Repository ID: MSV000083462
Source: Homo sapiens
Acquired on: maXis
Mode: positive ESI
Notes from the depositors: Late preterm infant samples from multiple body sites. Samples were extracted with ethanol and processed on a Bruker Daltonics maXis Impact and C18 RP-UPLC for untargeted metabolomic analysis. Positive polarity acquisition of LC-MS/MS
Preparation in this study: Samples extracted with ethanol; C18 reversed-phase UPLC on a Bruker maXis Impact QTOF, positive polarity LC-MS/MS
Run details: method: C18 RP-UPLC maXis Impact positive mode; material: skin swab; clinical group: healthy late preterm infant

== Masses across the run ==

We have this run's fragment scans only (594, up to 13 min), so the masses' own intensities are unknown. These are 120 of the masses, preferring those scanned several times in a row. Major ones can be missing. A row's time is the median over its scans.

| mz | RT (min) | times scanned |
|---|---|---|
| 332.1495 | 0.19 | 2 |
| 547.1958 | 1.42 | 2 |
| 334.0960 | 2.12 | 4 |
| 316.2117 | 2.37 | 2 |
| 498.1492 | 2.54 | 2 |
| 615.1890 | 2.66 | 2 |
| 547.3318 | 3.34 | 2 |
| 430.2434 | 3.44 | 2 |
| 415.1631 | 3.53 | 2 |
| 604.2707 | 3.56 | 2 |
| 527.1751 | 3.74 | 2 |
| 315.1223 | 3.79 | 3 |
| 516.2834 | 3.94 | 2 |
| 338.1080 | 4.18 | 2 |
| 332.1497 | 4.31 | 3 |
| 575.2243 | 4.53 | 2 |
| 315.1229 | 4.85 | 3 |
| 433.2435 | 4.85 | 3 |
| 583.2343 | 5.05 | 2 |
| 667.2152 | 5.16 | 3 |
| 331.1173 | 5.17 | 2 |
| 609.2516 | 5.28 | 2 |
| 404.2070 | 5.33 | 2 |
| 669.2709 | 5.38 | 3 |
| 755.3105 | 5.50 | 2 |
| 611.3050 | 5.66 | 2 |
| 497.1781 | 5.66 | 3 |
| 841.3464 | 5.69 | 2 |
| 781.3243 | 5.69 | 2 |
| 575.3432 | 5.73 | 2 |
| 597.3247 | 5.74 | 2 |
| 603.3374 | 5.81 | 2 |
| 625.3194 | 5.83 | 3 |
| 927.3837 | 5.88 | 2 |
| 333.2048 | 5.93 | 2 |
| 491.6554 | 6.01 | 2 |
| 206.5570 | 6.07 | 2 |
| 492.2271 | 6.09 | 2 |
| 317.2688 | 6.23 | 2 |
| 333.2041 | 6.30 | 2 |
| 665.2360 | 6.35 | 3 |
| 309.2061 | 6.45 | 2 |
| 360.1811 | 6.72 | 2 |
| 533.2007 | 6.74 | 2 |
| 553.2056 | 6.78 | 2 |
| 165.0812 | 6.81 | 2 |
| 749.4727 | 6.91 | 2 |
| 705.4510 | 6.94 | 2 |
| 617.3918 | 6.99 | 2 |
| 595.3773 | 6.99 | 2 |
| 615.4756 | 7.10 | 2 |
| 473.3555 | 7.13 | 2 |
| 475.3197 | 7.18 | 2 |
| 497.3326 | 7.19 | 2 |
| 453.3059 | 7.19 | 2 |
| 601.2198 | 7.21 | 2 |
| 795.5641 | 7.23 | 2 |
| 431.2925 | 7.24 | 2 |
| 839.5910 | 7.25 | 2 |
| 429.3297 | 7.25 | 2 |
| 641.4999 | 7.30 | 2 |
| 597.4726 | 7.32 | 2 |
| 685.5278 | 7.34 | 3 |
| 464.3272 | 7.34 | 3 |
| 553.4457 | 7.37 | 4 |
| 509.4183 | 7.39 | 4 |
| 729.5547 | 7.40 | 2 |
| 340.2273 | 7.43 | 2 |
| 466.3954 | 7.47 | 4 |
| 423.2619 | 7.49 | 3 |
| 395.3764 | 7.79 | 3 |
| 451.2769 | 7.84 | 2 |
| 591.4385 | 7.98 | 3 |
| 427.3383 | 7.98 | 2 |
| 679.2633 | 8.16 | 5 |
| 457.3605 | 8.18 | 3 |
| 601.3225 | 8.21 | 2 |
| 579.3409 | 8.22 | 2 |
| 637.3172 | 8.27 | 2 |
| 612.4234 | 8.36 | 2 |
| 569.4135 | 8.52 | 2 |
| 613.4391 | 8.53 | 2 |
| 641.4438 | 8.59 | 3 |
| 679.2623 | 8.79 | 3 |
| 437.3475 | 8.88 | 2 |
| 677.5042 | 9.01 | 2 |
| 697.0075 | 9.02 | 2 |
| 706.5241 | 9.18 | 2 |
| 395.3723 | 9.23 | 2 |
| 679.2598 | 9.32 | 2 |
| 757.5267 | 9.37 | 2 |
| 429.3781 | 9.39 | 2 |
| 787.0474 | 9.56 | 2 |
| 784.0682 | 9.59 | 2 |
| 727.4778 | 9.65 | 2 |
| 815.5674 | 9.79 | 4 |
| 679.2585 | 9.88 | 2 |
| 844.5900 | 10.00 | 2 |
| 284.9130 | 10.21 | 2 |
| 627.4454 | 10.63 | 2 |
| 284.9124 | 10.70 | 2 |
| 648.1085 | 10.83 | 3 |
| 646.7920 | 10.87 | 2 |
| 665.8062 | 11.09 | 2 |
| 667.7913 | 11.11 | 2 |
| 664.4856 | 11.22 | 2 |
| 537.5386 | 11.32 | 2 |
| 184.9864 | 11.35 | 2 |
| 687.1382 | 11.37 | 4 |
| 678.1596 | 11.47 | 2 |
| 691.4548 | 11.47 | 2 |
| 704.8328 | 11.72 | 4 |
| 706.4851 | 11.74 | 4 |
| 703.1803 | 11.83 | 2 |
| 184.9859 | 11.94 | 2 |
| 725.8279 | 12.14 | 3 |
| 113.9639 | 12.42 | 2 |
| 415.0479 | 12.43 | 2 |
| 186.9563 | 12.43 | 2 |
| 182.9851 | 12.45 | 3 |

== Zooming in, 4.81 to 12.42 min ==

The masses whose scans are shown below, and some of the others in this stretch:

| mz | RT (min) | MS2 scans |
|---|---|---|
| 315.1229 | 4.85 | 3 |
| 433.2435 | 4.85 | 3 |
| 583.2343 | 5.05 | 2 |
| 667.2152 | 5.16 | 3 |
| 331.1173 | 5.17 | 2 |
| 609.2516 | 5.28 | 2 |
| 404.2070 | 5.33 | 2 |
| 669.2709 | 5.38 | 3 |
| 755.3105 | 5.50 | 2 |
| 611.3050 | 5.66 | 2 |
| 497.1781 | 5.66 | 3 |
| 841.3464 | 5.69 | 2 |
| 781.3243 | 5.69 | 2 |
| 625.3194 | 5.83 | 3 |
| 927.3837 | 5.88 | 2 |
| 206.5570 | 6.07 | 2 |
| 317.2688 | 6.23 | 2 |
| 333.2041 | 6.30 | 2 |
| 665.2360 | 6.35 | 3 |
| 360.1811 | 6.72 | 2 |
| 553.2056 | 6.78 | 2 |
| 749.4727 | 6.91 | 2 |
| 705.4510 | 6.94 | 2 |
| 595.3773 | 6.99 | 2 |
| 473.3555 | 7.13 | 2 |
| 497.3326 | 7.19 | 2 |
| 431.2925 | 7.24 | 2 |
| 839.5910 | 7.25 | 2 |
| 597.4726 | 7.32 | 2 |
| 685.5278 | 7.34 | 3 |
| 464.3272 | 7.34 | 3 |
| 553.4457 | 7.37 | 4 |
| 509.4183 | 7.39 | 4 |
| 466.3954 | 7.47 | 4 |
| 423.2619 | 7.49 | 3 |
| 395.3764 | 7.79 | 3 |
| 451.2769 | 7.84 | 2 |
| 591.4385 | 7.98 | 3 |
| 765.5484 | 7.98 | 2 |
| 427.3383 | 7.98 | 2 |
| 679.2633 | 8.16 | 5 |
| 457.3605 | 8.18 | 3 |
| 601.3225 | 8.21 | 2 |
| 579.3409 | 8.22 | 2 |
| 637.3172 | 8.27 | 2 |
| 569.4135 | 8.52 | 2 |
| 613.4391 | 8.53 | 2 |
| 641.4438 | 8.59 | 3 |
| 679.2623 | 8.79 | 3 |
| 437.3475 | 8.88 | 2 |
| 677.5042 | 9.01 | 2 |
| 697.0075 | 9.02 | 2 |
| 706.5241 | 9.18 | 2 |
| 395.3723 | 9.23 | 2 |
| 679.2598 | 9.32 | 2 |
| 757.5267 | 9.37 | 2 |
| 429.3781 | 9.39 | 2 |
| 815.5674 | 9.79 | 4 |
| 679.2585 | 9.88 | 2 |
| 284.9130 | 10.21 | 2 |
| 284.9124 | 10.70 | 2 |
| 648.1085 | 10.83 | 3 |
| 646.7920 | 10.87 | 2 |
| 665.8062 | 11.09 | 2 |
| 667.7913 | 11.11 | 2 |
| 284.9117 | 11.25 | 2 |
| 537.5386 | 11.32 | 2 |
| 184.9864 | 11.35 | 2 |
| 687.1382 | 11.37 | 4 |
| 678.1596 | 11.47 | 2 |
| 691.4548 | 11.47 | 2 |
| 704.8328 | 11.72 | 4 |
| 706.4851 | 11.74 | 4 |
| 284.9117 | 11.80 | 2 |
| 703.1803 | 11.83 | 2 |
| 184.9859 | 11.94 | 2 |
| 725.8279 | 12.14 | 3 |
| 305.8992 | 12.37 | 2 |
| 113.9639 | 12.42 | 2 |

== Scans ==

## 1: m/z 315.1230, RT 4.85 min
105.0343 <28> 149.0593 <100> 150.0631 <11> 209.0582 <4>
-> Tentatively Diethylene glycol dibenzoate, O=C(OCCOCCOC(=O)c1ccccc1)c1ccccc1 (C18H18O5, [M+H]+). Estimated probability 0.56.
Possible structures for C18H18O5 [M+H]+ (probability):
- Diethylene glycol dibenzoate, O=C(OCCOCCOC(=O)c1ccccc1)c1ccccc1: 56%
- none of these: 44%
Peak assignments:
- 105.0343 = C7H5O+
- 149.0593 = C9H9O2+ (loss of C9H10O3)
- 209.0582 = C14H9O2+ (loss of C4H10O3)

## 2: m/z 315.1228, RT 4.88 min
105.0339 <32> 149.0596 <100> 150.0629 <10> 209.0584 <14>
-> Tentatively Diethylene glycol dibenzoate, O=C(OCCOCCOC(=O)c1ccccc1)c1ccccc1 (C18H18O5, [M+H]+). Estimated probability 0.52.
Possible structures for C18H18O5 [M+H]+ (probability):
- Diethylene glycol dibenzoate, O=C(OCCOCCOC(=O)c1ccccc1)c1ccccc1: 52%
- O=C(OCCOCCO)c1ccc(C(=O)c2ccccc2)cc1 (in silico): 8%
- none of these: 40%
Peak assignments:
- 105.0339 = C7H5O+
- 149.0596 = C9H9O2+ (loss of C9H10O3)
- 209.0584 = C14H9O2+ (loss of C4H10O3)

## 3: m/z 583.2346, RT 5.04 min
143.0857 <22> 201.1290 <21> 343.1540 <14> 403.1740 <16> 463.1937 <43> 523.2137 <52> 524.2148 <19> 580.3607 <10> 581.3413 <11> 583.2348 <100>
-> Tentative composition C26H40NaO13+. Estimated probability 0.58.
Peak assignments:
- 143.0857 = C11H11+
- 201.1290 = C14H17O+
- 343.1540 = C18H24NaO5+
- 403.1740 = C20H28NaO7+ (loss of C6H12O6)
- 523.2137 = C24H36NaO11+ (loss of C2H4O2)
- 583.2348 = C26H40NaO13+ precursor

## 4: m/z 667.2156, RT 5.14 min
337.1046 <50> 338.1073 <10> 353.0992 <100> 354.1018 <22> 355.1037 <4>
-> Ranked ion formulas (unconfirmed): C38H35O11+ 0.13.

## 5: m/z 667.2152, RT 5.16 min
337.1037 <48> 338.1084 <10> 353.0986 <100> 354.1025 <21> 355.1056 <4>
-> Ranked ion formulas (unconfirmed): C38H35O11+ 0.12.

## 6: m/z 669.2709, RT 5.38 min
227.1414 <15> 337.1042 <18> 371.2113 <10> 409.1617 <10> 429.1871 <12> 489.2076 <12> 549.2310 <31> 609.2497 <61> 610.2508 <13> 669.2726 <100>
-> Tentative composition C30H46NaO15+. Estimated probability 0.69.
Peak assignments:
- 371.2113 = C19H31O7+
- 429.1871 = C22H30NaO7+
- 489.2076 = C24H34NaO9+ (loss of C6H12O6)
- 609.2497 = C28H42NaO13+ (loss of C2H4O2)
- 669.2726 = C30H46NaO15+ precursor

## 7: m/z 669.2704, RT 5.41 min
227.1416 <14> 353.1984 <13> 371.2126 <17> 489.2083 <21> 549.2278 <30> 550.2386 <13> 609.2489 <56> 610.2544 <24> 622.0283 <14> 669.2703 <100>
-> Ion C30H46NaO15+, likely [M+Na]+ of C30H46O15; structure open. Estimated probability 0.75.
Peak assignments:
- 353.1984 = C19H29O6+
- 489.2083 = C24H34NaO9+ (loss of C6H12O6)
- 609.2489 = C28H42NaO13+ (loss of C2H4O2)
- 669.2703 = C30H46NaO15+ precursor

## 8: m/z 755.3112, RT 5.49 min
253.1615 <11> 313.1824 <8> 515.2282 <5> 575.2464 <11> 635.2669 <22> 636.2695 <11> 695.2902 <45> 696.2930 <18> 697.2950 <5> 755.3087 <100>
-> Tentative composition C34H52NaO17+. Estimated probability 0.67.
Peak assignments:
- 253.1615 = C18H21O+
- 313.1824 = C20H25O3+
- 575.2464 = C28H40NaO11+ (loss of C6H12O6)
- 695.2902 = C32H48NaO15+ (loss of C2H4O2)
- 755.3087 = C34H52NaO17+ precursor

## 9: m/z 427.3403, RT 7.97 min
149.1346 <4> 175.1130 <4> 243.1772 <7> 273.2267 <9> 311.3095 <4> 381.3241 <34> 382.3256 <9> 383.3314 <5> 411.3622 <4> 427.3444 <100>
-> Fragments with one fitting formula: 149.1346 C11H17+.

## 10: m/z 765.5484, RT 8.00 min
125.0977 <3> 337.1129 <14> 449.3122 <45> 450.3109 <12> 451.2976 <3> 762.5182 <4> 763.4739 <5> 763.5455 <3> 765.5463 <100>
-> Tentative composition C42H79NaO8P+. Another ion of the same compound would help confirm this.

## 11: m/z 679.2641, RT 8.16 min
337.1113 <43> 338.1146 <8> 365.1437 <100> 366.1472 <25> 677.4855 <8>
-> Ranked ion formulas (unconfirmed): C33H43O15+ 0.22.

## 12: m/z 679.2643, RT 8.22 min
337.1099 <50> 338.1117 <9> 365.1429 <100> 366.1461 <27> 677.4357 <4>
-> Ranked ion formulas (unconfirmed): C33H43O15+ 0.28.

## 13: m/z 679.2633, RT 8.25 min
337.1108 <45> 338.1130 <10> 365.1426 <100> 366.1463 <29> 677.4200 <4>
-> Ranked ion formulas (unconfirmed): C33H43O15+ 0.28.

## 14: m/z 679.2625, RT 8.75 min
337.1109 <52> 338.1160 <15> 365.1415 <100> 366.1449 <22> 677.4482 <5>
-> Ranked ion formulas (unconfirmed): C33H43O15+ 0.20.

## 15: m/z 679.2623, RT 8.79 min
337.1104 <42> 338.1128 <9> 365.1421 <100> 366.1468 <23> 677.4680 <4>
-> Ranked ion formulas (unconfirmed): C33H43O15+ 0.26.

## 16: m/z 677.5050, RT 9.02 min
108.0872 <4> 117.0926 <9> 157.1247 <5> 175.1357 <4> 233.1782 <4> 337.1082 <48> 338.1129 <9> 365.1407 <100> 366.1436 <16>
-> Tentative composition C37H70N2NaO7+. A better scan would help confirm this.

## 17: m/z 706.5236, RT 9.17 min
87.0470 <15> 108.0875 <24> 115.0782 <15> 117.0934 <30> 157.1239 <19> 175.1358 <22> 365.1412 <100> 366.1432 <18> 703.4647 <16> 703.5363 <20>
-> Tentative composition C41H73NO6P+. Another ion of the same compound would help confirm this.

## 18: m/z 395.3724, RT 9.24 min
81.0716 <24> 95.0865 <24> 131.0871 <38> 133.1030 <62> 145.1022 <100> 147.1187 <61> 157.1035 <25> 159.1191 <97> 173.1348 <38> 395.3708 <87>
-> Tentative composition C29H47+. A better scan would help confirm this. Estimated probability 0.83.
Possible structures (probability):
- Ikshusterol, CCC(CCC(C)C1CCC2C3C(O)C=C4CC(O)CCC4(C)C3CCC12C)C(C)C as [M+H-2H2O]+: 13%
- Stigmast-4-ene-3,6-diol, CCC(CCC(C)C1CCC2C3CC(O)C4=CC(O)CCC4(C)C3CCC12C)C(C)C as [M+H-2H2O]+: 3%
- CCC(CCC(C)C1CCC2C3C=CC4=CC=CCC4(C)C3CCC12C)C(C)C as [M+H]+: 3%
- none of these: 81%
Peak assignments:
- 81.0716 = C6H9+
- 95.0865 = C7H11+
- 131.0871 = C10H11+
- 133.1030 = C10H13+
- 145.1022 = C11H13+
- 147.1187 = C11H15+
- 173.1348 = C13H17+
- 395.3708 = C29H47+ precursor

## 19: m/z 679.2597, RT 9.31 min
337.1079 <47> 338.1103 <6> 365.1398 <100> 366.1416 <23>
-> Ranked ion formulas (unconfirmed): C33H43O15+ 0.44.

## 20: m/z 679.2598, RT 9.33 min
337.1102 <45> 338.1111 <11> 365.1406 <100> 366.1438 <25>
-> Ranked ion formulas (unconfirmed): C33H43O15+ 0.32.

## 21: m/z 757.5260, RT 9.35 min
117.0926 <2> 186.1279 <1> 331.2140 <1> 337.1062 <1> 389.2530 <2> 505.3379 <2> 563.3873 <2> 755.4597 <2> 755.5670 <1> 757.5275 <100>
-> Tentative composition C42H75N2NaO6P+. Another ion of the same compound would help confirm this. Estimated probability 0.85.
Peak assignments:
- 117.0926 = C6H13O2+
- 757.5275 = C42H75N2NaO6P+ precursor

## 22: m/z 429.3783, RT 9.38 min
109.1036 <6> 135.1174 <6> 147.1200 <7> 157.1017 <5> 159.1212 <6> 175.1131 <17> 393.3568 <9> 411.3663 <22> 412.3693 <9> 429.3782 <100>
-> Tentative composition C29H49O2+. A better scan would help confirm this. Estimated probability 0.88.
Peak assignments:
- 135.1174 = C10H15+
- 157.1017 = C12H13+
- 175.1131 = C12H15O+
- 393.3568 = C29H45+ (loss of 2 H2O)
- 411.3663 = C29H47O+ (loss of H2O)
- 429.3782 = C29H49O2+ precursor

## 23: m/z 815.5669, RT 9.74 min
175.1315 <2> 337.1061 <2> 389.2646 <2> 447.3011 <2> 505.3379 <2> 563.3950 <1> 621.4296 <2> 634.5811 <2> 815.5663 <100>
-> Tentative composition C46H81NaO8P+. Another ion of the same compound would help confirm this. Estimated probability 0.55.
Peak assignments:
- 175.1315 = C9H19O3+
- 505.3379 = C28H51NaO4P+
- 815.5663 = C46H81NaO8P+ precursor

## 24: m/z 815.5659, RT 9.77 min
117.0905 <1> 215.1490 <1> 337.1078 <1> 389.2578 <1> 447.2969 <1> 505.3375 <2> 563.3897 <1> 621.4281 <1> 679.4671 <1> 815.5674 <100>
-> Tentative composition C46H81NaO8P+. Another ion of the same compound would help confirm this. Estimated probability 0.52.
Peak assignments:
- 117.0905 = C6H13O2+
- 505.3375 = C28H51NaO4P+
- 815.5674 = C46H81NaO8P+ precursor

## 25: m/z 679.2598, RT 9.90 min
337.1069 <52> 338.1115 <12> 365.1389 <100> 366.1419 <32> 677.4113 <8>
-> Ranked ion formulas (unconfirmed): C33H43O15+ 0.46; C31H44NaO15+ 0.10.

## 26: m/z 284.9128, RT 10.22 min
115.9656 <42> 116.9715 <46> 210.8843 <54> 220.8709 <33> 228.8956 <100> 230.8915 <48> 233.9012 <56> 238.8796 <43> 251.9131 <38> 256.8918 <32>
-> Likely inorganic or metal-containing ion. Estimated probability 0.80.

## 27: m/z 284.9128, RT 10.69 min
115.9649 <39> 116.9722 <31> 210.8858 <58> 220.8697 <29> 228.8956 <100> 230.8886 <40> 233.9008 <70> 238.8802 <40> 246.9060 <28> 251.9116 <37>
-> Likely inorganic or metal-containing ion. Estimated probability 0.80.

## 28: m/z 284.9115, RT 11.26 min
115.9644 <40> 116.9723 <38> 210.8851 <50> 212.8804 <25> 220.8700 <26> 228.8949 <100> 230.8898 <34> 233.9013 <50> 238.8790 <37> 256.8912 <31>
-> Likely inorganic or metal-containing ion. Estimated probability 0.80.

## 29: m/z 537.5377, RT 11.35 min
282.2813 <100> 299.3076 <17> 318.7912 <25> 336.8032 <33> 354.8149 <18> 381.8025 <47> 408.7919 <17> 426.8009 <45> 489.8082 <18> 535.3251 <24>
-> Tentatively N-[2-(hexadecanoylamino)ethyl]hexadecanamide, CCCCCCCCCCCCCCCC(=O)NCCNC(=O)CCCCCCCCCCCCCCC or a related isomer (C34H68N2O2, [M+H]+). Much of the strong signal is not assigned to this ion.

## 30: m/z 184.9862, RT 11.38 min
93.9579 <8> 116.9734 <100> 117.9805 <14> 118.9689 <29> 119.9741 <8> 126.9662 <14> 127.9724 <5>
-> Likely inorganic or metal-containing ion. Estimated probability 0.80.

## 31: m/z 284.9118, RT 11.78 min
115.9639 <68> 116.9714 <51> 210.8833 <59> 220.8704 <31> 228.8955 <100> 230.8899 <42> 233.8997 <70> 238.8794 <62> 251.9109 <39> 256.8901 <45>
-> Likely inorganic or metal-containing ion. Estimated probability 0.80.

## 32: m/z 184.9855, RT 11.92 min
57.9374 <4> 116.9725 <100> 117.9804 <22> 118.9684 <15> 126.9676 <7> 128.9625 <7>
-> Likely inorganic or metal-containing ion. Estimated probability 0.80.

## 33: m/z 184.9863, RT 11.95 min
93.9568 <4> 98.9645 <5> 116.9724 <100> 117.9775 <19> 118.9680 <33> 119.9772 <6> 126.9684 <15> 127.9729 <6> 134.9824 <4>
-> Likely inorganic or metal-containing ion. Estimated probability 0.80.

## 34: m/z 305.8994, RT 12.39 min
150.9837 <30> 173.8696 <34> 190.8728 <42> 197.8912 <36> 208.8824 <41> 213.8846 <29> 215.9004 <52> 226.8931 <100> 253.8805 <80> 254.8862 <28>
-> Likely inorganic or metal-containing ion. Estimated probability 0.80.

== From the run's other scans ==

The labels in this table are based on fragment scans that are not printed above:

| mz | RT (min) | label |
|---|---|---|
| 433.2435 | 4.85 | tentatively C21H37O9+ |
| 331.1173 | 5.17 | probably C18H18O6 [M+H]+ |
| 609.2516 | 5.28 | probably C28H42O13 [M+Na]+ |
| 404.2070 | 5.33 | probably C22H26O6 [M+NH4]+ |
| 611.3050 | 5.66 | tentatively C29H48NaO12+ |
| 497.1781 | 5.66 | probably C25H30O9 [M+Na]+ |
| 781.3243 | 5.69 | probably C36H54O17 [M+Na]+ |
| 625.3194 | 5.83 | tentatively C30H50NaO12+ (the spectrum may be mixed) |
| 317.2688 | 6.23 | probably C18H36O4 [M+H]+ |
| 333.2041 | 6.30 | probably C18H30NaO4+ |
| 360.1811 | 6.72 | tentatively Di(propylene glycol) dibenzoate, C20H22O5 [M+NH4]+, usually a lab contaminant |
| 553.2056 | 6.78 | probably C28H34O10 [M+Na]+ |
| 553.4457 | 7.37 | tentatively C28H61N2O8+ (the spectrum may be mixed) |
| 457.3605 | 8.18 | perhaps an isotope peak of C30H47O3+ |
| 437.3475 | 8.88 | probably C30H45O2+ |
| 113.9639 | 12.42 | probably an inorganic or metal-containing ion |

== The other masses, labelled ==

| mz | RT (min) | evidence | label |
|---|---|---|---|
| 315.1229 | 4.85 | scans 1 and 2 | tentatively Diethylene glycol dibenzoate, C18H18O5 [M+H]+, usually a lab contaminant |
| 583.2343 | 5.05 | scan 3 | tentatively C26H40NaO13+ |
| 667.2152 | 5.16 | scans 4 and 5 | unknown |
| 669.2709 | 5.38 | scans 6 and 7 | probably C30H46O15 [M+Na]+ |
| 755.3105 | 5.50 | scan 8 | tentatively C34H52NaO17+ |
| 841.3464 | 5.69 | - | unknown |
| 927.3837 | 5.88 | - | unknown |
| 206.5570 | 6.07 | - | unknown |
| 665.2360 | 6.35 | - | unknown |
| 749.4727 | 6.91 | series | likely an ethoxylated polymer, one of a series 44.026 Da apart in neutral mass |
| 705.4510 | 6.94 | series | likely an ethoxylated polymer, one of a series 44.026 Da apart in neutral mass |
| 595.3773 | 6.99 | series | likely an ethoxylated polymer, one of a series 44.026 Da apart in neutral mass |
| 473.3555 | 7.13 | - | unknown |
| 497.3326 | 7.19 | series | likely an ethoxylated polymer, one of a series 44.026 Da apart in neutral mass |
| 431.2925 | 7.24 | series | likely an ethoxylated polymer, one of a series 44.026 Da apart in neutral mass |
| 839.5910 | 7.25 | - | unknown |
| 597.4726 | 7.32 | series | likely an ethoxylated polymer, one of a series 44.026 Da apart in neutral mass |
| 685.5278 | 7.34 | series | likely an ethoxylated polymer, one of a series 44.026 Da apart in neutral mass |
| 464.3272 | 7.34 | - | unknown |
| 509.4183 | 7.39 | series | likely an ethoxylated polymer, one of a series 44.026 Da apart in neutral mass |
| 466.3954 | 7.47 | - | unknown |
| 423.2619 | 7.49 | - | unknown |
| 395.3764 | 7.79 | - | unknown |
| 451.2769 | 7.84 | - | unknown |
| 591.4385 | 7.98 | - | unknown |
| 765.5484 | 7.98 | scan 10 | tentatively C42H79NaO8P+ |
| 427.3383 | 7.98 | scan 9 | unknown |
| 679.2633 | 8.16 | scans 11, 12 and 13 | unknown |
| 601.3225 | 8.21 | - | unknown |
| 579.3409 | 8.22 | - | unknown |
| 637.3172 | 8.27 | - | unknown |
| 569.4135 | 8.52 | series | likely an ethoxylated polymer, one of a series 44.026 Da apart in neutral mass |
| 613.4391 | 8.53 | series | likely an ethoxylated polymer, one of a series 44.026 Da apart in neutral mass |
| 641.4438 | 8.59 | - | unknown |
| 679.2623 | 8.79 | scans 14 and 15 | unknown |
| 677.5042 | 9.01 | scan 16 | tentatively C37H70N2NaO7+ |
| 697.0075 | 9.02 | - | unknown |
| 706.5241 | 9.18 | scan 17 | tentatively C41H73NO6P+ |
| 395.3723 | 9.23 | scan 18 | tentatively C29H47+ |
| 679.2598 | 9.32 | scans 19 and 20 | unknown |
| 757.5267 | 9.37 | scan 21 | tentatively C42H75N2NaO6P+ |
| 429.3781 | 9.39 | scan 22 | tentatively C29H49O2+ |
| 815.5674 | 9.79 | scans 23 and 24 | tentatively C46H81NaO8P+ |
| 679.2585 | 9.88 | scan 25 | unknown |
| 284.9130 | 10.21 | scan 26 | probably an inorganic or metal-containing ion |
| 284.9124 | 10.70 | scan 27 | probably an inorganic or metal-containing ion |
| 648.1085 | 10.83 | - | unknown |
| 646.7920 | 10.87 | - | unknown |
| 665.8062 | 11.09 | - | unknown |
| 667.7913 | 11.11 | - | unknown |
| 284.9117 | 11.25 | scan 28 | probably an inorganic or metal-containing ion |
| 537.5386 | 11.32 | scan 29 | tentatively N-[2-(hexadecanoylamino)ethyl]hexadecanamide or an isomer, C34H68N2O2 [M+H]+ (the spectrum may be mixed), usually a lab contaminant |
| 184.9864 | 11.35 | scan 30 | probably an inorganic or metal-containing ion |
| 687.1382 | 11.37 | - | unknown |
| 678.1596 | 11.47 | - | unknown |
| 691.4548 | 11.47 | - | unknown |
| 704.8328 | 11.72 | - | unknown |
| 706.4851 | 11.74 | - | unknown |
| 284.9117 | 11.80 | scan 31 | probably an inorganic or metal-containing ion |
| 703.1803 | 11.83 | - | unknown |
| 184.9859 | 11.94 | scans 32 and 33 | probably an inorganic or metal-containing ion |
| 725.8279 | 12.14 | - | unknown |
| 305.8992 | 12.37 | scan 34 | probably an inorganic or metal-containing ion |